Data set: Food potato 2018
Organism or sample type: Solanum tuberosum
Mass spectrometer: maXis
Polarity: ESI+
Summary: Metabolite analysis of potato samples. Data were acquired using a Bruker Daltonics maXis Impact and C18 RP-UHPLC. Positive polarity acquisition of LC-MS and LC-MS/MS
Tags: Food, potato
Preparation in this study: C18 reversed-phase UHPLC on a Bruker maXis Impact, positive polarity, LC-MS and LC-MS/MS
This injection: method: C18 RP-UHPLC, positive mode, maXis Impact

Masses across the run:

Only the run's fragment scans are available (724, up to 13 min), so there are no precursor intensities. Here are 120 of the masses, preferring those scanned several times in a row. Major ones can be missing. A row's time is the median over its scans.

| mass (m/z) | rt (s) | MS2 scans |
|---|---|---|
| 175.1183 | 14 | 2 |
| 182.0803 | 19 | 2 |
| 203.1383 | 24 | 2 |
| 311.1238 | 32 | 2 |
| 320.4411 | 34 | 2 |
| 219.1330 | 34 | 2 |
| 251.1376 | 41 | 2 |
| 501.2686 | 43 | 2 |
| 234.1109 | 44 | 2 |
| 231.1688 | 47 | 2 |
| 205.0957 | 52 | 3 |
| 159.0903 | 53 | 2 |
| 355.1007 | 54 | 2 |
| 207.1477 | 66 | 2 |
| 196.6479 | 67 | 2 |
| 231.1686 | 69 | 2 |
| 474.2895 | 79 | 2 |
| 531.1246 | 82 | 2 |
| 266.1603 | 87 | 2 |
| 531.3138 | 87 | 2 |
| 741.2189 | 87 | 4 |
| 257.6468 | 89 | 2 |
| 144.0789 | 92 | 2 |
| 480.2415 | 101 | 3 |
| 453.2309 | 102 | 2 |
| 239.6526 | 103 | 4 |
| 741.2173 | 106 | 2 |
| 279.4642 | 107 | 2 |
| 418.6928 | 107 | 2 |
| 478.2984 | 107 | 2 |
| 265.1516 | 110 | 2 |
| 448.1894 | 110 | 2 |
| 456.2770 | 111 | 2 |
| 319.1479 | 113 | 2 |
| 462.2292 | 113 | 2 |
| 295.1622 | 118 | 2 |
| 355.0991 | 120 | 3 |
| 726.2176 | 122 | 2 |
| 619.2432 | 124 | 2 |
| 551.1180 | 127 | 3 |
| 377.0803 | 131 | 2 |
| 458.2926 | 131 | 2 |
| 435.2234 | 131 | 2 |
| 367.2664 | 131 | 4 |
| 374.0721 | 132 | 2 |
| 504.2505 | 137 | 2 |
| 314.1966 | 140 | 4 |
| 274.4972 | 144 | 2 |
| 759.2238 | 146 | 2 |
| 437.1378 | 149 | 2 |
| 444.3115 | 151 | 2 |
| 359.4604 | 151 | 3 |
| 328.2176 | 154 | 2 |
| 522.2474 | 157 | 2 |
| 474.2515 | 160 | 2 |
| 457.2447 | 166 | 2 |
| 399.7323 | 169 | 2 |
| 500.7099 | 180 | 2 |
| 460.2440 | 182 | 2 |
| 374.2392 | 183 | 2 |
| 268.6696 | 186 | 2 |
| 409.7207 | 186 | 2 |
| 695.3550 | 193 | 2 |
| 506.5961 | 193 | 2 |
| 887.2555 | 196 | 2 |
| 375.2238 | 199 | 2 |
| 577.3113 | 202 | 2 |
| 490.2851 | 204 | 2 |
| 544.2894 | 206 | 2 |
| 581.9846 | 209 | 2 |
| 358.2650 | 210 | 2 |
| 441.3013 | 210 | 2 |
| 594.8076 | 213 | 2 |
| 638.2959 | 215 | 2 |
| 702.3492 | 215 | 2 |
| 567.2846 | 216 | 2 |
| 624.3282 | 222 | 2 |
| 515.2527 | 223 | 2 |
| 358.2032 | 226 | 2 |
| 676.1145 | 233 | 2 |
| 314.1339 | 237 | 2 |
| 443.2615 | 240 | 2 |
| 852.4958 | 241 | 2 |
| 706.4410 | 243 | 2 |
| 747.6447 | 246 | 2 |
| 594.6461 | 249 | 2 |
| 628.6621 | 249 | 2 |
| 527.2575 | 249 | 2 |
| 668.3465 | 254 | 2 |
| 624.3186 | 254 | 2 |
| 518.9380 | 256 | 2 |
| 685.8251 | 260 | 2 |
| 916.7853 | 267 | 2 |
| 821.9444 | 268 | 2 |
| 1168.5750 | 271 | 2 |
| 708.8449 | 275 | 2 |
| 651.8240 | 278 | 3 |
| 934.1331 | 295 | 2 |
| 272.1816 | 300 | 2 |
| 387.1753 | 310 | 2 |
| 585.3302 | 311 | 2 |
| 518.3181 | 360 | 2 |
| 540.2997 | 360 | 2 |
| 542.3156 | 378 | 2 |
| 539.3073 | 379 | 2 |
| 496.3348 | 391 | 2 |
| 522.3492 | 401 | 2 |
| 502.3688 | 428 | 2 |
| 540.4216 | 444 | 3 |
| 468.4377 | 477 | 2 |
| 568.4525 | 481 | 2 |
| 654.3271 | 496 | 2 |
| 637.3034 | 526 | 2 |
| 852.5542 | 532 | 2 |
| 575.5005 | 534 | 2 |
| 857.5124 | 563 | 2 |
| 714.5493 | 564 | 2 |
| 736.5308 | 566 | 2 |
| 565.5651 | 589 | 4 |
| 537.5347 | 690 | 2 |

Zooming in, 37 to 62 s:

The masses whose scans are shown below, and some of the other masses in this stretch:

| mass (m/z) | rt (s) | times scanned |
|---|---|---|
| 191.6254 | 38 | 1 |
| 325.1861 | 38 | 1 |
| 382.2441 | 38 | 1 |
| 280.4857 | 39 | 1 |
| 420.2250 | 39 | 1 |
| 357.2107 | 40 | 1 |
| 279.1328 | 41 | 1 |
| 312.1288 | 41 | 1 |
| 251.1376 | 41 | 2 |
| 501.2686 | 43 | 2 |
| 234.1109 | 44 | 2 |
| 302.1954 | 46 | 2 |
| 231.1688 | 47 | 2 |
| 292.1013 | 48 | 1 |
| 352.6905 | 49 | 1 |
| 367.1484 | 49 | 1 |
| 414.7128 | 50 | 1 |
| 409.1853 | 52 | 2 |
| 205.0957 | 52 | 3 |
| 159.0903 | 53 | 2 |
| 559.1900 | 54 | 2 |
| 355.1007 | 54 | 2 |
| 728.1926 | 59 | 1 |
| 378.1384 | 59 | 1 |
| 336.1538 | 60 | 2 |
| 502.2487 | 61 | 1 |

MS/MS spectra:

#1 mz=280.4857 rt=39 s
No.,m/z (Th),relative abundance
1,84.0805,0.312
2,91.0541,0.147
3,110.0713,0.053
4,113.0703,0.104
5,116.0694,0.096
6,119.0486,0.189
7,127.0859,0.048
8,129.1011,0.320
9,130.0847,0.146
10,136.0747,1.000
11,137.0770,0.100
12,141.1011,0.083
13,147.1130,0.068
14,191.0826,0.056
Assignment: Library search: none. No confident formula.

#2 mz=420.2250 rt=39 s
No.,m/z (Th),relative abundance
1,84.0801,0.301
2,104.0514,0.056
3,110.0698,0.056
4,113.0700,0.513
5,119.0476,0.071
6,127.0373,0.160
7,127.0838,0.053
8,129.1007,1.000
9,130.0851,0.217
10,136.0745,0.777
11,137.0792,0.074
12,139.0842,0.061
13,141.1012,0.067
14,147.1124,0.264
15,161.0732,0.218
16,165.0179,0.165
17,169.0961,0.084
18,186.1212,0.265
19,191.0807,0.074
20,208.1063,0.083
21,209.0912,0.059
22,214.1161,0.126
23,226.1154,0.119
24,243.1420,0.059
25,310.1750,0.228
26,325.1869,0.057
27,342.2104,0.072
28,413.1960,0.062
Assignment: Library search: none. Formula candidates: C25H30N3O3+ 0.61. Top candidate: [M+H]+ of C25H29N3O3. Assuming C25H30N3O3+: assigned ions: 325.1869 C20H25N2O2+, 310.1750 C20H24NO2+, 226.1154 C10H16N3O3+, 214.1161 C9H16N3O3+, 209.0912 C10H13N2O3+, 208.1063 C10H14N3O2+, 191.0807 C10H11N2O2+, 186.1212 C8H16N3O2+, 169.0961 C8H13N2O2+, 147.1124 C6H15N2O2+, 141.1012 C7H13N2O+, 139.0842 C7H11N2O+, 130.0851 C6H12NO2+, 127.0373 C6H7O3+, 119.0476 C8H7O+, 113.0700 C5H9N2O+, 110.0698 C5H8N3+, 84.0801 C5H10N+.

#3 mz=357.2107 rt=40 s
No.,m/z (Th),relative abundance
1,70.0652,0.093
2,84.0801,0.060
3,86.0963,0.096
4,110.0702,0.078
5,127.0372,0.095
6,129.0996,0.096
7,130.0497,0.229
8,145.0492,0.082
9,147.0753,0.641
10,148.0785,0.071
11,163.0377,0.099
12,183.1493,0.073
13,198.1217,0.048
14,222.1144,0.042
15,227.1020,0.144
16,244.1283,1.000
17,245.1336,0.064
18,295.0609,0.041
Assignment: Tentatively Ile-Pro-Gln, CCC(C)C(N)C(=O)N1CCCC1C(=O)NC(CCC(N)=O)C(=O)O or a related isomer (C16H28N4O5, [M+H]+). (p = 0.52).
Chance of each structure for C16H28N4O5 [M+H]+:
  Ile-Pro-Gln, CCC(C)C(N)C(=O)N1CCCC1C(=O)NC(CCC(N)=O)C(=O)O (38%)
  Leu-Pro-Gln, CC(C)CC(N)C(=O)N1CCCC1C(=O)NC(CCC(N)=O)C(=O)O (20%)
  other (42%)
Peak formulas, by exact mass:
  244.1283 C10H18N3O4+
  227.1020 C10H15N2O4+
  198.1217 C9H16N3O2+
  183.1493 C10H19N2O+
  163.0377 C9H7O3+
  147.0753 C5H11N2O3+
  130.0497 C5H8NO3+
  127.0372 C6H7O3+
  110.0702 C5H8N3+
  86.0963 C5H12N+
  84.0801 C5H10N+
  70.0652 C4H8N+

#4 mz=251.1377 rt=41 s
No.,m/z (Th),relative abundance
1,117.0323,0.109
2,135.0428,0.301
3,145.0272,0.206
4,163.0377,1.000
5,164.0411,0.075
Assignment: Composition C13H19N2O3+; not identified further. (p = 1.00). Likely class: Cinnamic acids and derivatives.
Peak formulas, by exact mass:
  163.0377 C9H7O3+ (C4H12N2 lost)
  135.0428 C8H7O2+
  117.0323 C8H5O+

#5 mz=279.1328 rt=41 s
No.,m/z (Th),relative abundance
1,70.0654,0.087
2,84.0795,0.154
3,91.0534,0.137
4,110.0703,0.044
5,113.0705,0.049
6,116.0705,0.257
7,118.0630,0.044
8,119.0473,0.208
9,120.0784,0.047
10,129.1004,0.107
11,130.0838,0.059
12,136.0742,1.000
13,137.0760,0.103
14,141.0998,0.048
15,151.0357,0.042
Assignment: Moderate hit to tyrosyl-proline, NC(Cc1ccc(O)cc1)C(=O)N1CCCC1C(=O)O; C14H18N2O4 as [M+H]+. The formula is firmer than the structure. Compound class: Carboxylic acids and derivatives.
Peak formulas, by exact mass:
  119.0473 C8H7O+
  118.0630 C8H8N+
  116.0705 C5H10NO2+
  91.0534 C7H7+
  84.0795 C5H10N+
  70.0654 C4H8N+

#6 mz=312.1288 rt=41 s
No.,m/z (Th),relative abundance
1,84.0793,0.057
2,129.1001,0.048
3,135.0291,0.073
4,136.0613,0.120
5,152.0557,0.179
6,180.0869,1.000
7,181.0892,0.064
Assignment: C12H18N5O5+; most likely C12H17N5O5 as [M+H]+. No structure assigned. (p = 0.89). Likely class: Purine nucleosides.
Peak formulas, by exact mass:
  180.0869 C7H10N5O+
  84.0793 C5H10N+

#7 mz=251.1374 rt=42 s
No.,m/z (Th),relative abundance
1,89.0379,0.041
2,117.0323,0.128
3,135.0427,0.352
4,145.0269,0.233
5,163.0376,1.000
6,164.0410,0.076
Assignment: Composition C13H19N2O3+; not identified further. (p = 1.00).
Peak formulas, by exact mass:
  163.0376 C9H7O3+ (C4H12N2 lost)
  135.0427 C8H7O2+
  117.0323 C8H5O+
  89.0379 C7H5+

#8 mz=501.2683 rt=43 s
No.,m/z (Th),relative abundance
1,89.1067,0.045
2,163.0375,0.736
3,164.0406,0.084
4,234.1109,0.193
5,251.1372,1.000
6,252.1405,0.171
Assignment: Composition C26H37N4O6+; not identified further. (p = 1.00). Likely class: Cinnamic acids and derivatives.
Peak formulas, by exact mass:
  251.1372 C13H19N2O3+
  234.1109 C13H16NO3+
  163.0375 C9H7O3+
  89.1067 C4H13N2+

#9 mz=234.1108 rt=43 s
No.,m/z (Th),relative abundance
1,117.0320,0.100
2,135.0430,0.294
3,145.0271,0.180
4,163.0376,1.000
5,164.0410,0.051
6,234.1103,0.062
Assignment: Composition C13H16NO3+; not identified further. (p = 1.00). Likely class: Cinnamic acids and derivatives.
Peak formulas, by exact mass:
  234.1103 C13H16NO3+ (precursor)
  163.0376 C9H7O3+ (C4H9N lost)
  145.0271 C9H5O2+ (C4H11NO lost)
  135.0430 C8H7O2+ (C5H9NO lost)
  117.0320 C8H5O+

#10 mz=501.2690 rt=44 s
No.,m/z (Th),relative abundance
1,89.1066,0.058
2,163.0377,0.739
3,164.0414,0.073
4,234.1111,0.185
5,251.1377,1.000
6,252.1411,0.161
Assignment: Composition C26H37N4O6+; not identified further. (p = 1.00). Likely class: Cinnamic acids and derivatives.
Peak formulas, by exact mass:
  251.1377 C13H19N2O3+
  234.1111 C13H16NO3+
  163.0377 C9H7O3+
  89.1066 C4H13N2+

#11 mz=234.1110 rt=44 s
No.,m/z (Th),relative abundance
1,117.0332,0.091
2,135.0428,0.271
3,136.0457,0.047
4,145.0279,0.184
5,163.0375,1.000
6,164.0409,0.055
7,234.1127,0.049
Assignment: Composition C13H16NO3+; not identified further. (p = 1.00). Likely class: Cinnamic acids and derivatives.
Peak formulas, by exact mass:
  234.1127 C13H16NO3+ (precursor)
  163.0375 C9H7O3+ (C4H9N lost)
  145.0279 C9H5O2+ (C4H11NO lost)
  135.0428 C8H7O2+ (C5H9NO lost)
  117.0332 C8H5O+

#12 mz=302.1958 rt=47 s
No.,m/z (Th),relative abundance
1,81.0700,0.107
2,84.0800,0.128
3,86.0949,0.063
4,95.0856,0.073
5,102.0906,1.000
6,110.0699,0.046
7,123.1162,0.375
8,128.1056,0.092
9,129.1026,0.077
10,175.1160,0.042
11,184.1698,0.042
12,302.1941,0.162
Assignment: [M+H]+ of C15H27NO5; best candidate, uncertain: CC1(C)CC(OC(=O)CCC(=O)O)CC(C)(C)N1CCO. A better scan would help confirm this. (p = 0.60).
Chance of each structure for C15H27NO5 [M+H]+:
  CC1(C)CC(OC(=O)CCC(=O)O)CC(C)(C)N1CCO (60%)
  CC1(C)CC(O)CC(C)(C)N1CCOC(=O)CCC(=O)O (4%)
  CCON1C(C)(C)CC(OC(=O)CCC(=O)O)CC1(C)C (3%)
  CC(O)N1C(C)(C)CC(OC(=O)CCC(=O)O)CC1(C)C (3%)
  other (30%)
Peak formulas, by exact mass:
  302.1941 C15H28NO5+ (precursor)
  184.1698 C11H22NO+
  128.1056 C7H14NO+
  123.1162 C9H15+
  102.0906 C5H12NO+
  95.0856 C7H11+
  86.0949 C5H12N+
  84.0800 C5H10N+
  81.0700 C6H9+

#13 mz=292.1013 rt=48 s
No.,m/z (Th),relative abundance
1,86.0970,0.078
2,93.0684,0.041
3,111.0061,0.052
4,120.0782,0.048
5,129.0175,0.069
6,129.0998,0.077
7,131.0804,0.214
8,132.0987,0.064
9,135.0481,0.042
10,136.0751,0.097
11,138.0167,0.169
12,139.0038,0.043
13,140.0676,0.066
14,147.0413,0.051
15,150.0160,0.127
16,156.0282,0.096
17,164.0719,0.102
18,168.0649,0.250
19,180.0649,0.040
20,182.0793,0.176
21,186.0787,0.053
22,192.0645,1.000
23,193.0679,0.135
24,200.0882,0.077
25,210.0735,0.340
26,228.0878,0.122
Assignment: C11H18NO8+; most likely C11H17NO8 as [M+H]+. No structure assigned. (p = 0.98). Likely class: Carboxylic acids and derivatives.
Chance of each structure for C11H17NO8 [M+H]+:
  CC(C)C(NC(=O)CC(O)(CC(=O)O)C(=O)O)C(=O)O (in silico) (10%)
  CC(C)C(NC(=O)C(O)(CC(=O)O)CC(=O)O)C(=O)O (in silico) (8%)
  other (82%)
Peak formulas, by exact mass:
  210.0735 C10H12NO4+
  200.0882 C9H14NO4+ (C2H4O4 lost)
  192.0645 C10H10NO3+
  182.0793 C9H12NO3+
  180.0649 C9H10NO3+
  168.0649 C8H10NO3+
  156.0282 C6H6NO4+
  150.0160 C7H4NO3+
  147.0413 C9H7O2+
  138.0167 C6H4NO3+
  129.0175 C5H5O4+
  111.0061 C5H3O3+
  93.0684 C7H9+
  86.0970 C5H12N+

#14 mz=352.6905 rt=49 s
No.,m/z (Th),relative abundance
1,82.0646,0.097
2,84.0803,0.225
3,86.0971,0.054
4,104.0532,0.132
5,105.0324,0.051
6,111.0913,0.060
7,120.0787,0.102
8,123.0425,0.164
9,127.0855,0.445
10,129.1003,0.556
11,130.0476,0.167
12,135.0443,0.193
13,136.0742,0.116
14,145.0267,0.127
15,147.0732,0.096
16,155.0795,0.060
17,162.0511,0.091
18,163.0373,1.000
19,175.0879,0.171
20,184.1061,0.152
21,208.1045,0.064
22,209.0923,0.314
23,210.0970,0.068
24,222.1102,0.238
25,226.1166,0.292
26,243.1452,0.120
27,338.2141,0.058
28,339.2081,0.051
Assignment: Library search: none. No confident formula. Small ions: 111.0913 C6H11N2+, 86.0971 C5H12N+, 84.0803 C5H10N+.

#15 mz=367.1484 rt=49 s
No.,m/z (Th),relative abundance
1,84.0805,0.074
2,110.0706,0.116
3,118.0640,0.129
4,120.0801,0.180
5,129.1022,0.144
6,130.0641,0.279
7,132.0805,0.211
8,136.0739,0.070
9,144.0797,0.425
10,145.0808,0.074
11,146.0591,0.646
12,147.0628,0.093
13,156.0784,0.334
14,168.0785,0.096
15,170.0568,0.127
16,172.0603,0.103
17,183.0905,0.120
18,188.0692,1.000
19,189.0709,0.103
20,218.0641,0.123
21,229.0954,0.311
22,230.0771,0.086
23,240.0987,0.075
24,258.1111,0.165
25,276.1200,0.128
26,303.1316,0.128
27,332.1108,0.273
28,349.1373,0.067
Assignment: Tentative: 1-beta-D-Glucopyranosyl-L-tryptophan (C17H22N2O7, [M+H]+), NC(Cc1cn(C2OC(CO)C(O)C(O)C2O)c2ccccc12)C(=O)O, or a close isomer. Class: Nucleosides, nucleotides, and analogues / Nucleoside and nucleotide analogues.
Peak formulas, by exact mass:
  332.1108 C17H18NO6+ (H2O + NH3 lost)
  303.1316 C16H19N2O4+ (CH2O2 + H2O lost)
  276.1200 C15H18NO4+ (C2H5NO3 lost)
  258.1111 C15H16NO3+
  240.0987 C15H14NO2+
  229.0954 C13H13N2O2+
  218.0641 C8H12NO6+
  188.0692 C11H10NO2+
  183.0905 C12H11N2+
  172.0603 C7H10NO4+
  168.0785 C12H10N+
  156.0784 C11H10N+
  146.0591 C9H8NO+
  144.0797 C10H10N+
  132.0805 C9H10N+
  130.0641 C9H8N+
  118.0640 C8H8N+

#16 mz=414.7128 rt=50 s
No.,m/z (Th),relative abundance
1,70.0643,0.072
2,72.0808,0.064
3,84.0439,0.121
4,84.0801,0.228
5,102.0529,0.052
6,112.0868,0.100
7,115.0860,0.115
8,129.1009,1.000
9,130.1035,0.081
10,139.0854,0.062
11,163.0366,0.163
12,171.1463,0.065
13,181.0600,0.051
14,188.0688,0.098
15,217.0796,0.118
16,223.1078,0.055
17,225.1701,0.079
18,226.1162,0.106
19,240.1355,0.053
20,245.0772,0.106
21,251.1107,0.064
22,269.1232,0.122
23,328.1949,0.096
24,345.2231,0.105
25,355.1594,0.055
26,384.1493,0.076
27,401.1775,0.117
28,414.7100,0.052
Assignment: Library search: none. No confident formula. Small ions: 115.0860 C5H11N2O+, 102.0529 C4H8NO2+, 84.0801 C5H10N+, 84.0439 C4H6NO+, 72.0808 C4H10N+, 70.0643 C4H8N+.

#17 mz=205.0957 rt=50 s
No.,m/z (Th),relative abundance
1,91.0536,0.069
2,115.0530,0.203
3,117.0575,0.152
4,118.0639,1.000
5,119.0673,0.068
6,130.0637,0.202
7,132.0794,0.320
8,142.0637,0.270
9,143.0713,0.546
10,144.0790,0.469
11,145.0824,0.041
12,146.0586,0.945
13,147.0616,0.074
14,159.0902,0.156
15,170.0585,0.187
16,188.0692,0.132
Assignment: C11H12N2O2, seen as [M+H]+. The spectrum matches Tryptophan, c1ccc2[nH]cc(CC(N)C(=O)O)c2c1 (MSI level 2). Regioisomers cannot be ruled out by MS2.
Peak formulas, by exact mass:
  188.0692 C11H10NO2+ (NH3 lost)
  170.0585 C11H8NO+ (H2O + NH3 lost)
  159.0902 C10H11N2+ tryptophan immonium
  146.0586 C9H8NO+ (C2H5NO lost)
  144.0790 C10H10N+ (CH3NO2 lost)
  142.0637 C10H8N+ (CH5NO2 lost)
  132.0794 C9H10N+ from *Cc1c[nH]c2ccccc12
  130.0637 C9H8N+ indolylmethyl (quinolinium)
  118.0639 C8H8N+ from *c1c[nH]c2ccccc12
  115.0530 C9H7+ (C2H6N2O2 lost)
  91.0536 C7H7+

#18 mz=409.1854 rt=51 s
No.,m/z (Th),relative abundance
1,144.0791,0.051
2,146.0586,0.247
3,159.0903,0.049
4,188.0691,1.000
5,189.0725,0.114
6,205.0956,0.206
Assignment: Comes out with scan 17, and the two masses fit one molecule, C11H12N2O2, as [M+H]+ there and [2M+H]+ here. The ion is then C22H25N4O4+.
Peak formulas, by exact mass:
  205.0956 C11H13N2O2+
  188.0691 C11H10NO2+
  159.0903 C10H11N2+
  146.0586 C9H8NO+
  144.0791 C10H10N+

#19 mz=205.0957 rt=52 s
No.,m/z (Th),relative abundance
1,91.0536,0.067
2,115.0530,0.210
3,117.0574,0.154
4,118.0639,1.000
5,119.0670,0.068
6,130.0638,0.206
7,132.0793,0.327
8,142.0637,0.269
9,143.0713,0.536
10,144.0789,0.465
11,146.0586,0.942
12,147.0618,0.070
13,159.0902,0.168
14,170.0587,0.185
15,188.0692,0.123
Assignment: Tryptophan, C11H12N2O2, [M+H]+, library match (level 2). SMILES NC(Cc1c[nH]c2ccccc12)C(=O)O No standard was run, so an isomer is possible. (Organoheterocyclic compounds / Indoles and derivatives).
Peak formulas, by exact mass:
  188.0692 C11H10NO2+ (NH3 lost)
  170.0587 C11H8NO+ (H2O + NH3 lost)
  159.0902 C10H11N2+ tryptophan immonium
  146.0586 C9H8NO+ (C2H5NO lost)
  144.0789 C10H10N+ (CH3NO2 lost)
  142.0637 C10H8N+ (CH5NO2 lost)
  132.0793 C9H10N+ from *Cc1c[nH]c2ccccc12
  130.0638 C9H8N+ indolylmethyl (quinolinium)
  118.0639 C8H8N+ from *c1c[nH]c2ccccc12
  115.0530 C9H7+ (C2H6N2O2 lost)
  91.0536 C7H7+

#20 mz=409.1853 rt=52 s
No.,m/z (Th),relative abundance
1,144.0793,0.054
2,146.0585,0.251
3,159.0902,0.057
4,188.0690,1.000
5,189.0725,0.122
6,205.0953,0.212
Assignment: Elutes with scan 17, and together they fit one molecule, C11H12N2O2, as [M+H]+ there and [2M+H]+ here. That would make the ion C22H25N4O4+.
Peak formulas, by exact mass:
  205.0953 C11H13N2O2+
  188.0690 C11H10NO2+
  159.0902 C10H11N2+
  146.0585 C9H8NO+
  144.0793 C10H10N+

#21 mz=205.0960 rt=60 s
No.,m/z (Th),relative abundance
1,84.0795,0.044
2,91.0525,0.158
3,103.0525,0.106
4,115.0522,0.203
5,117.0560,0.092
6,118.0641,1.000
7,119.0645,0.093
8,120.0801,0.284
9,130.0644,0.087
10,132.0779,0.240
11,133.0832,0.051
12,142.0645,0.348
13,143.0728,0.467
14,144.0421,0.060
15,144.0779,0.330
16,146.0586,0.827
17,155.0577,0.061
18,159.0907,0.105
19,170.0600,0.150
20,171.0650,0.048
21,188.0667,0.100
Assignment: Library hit: Tryptophan; C11H12N2O2; [M+H]+; NC(Cc1c[nH]c2ccccc12)C(=O)O.
Peak formulas, by exact mass:
  170.0600 C11H8NO+ (H2O + NH3 lost)
  159.0907 C10H11N2+ tryptophan immonium
  146.0586 C9H8NO+ (C2H5NO lost)
  144.0779 C10H10N+ (CH3NO2 lost)
  142.0645 C10H8N+ (CH5NO2 lost)
  130.0644 C9H8N+ indolylmethyl (quinolinium)
  118.0641 C8H8N+ from *c1c[nH]c2ccccc12
  115.0522 C9H7+ (C2H6N2O2 lost)
  91.0525 C7H7+

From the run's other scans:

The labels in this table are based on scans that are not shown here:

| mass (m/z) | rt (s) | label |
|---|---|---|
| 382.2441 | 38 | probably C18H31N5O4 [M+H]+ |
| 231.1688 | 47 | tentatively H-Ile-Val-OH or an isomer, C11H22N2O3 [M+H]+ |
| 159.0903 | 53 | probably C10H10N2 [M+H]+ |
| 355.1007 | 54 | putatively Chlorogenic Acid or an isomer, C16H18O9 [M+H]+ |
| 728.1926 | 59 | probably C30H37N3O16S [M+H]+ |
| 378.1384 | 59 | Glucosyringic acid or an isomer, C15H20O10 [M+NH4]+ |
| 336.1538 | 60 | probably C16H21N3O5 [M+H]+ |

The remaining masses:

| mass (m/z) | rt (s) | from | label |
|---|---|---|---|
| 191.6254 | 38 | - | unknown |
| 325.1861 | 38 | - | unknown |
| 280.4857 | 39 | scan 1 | unknown |
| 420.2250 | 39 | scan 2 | unknown |
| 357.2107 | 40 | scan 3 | tentatively Ile-Pro-Gln or an isomer, C16H28N4O5 [M+H]+ |
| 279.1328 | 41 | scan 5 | tentatively tyrosyl-proline or an isomer, C14H18N2O4 [M+H]+ |
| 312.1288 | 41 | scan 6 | probably C12H17N5O5 [M+H]+ |
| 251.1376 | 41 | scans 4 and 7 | C13H19N2O3+ |
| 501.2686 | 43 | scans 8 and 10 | C26H37N4O6+ |
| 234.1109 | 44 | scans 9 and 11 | C13H16NO3+ |
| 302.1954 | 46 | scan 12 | tentatively CC1(C)CC(OC(=O)CCC(=O)O)CC(C)(C)N1CCO, C15H27NO5 [M+H]+, usually a lab contaminant |
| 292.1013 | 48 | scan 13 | probably C11H17NO8 [M+H]+ |
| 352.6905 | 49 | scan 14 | unknown |
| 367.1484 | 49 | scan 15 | tentatively 1-beta-D-Glucopyranosyl-L-tryptophan or an isomer, C17H22N2O7 [M+H]+ |
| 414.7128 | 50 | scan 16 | unknown |
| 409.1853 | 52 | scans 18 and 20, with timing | probably [2M+H]+ of the molecule that gives 205.0957 (putatively Tryptophan) |
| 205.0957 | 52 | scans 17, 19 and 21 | putatively Tryptophan, C11H12N2O2 [M+H]+ |
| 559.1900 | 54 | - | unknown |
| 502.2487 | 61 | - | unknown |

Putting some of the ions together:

- At 52 s, 2 masses probably come from one molecule, putatively Tryptophan (C11H12N2O2): 205.0957 [M+H]+ and 409.1853 [2M+H]+.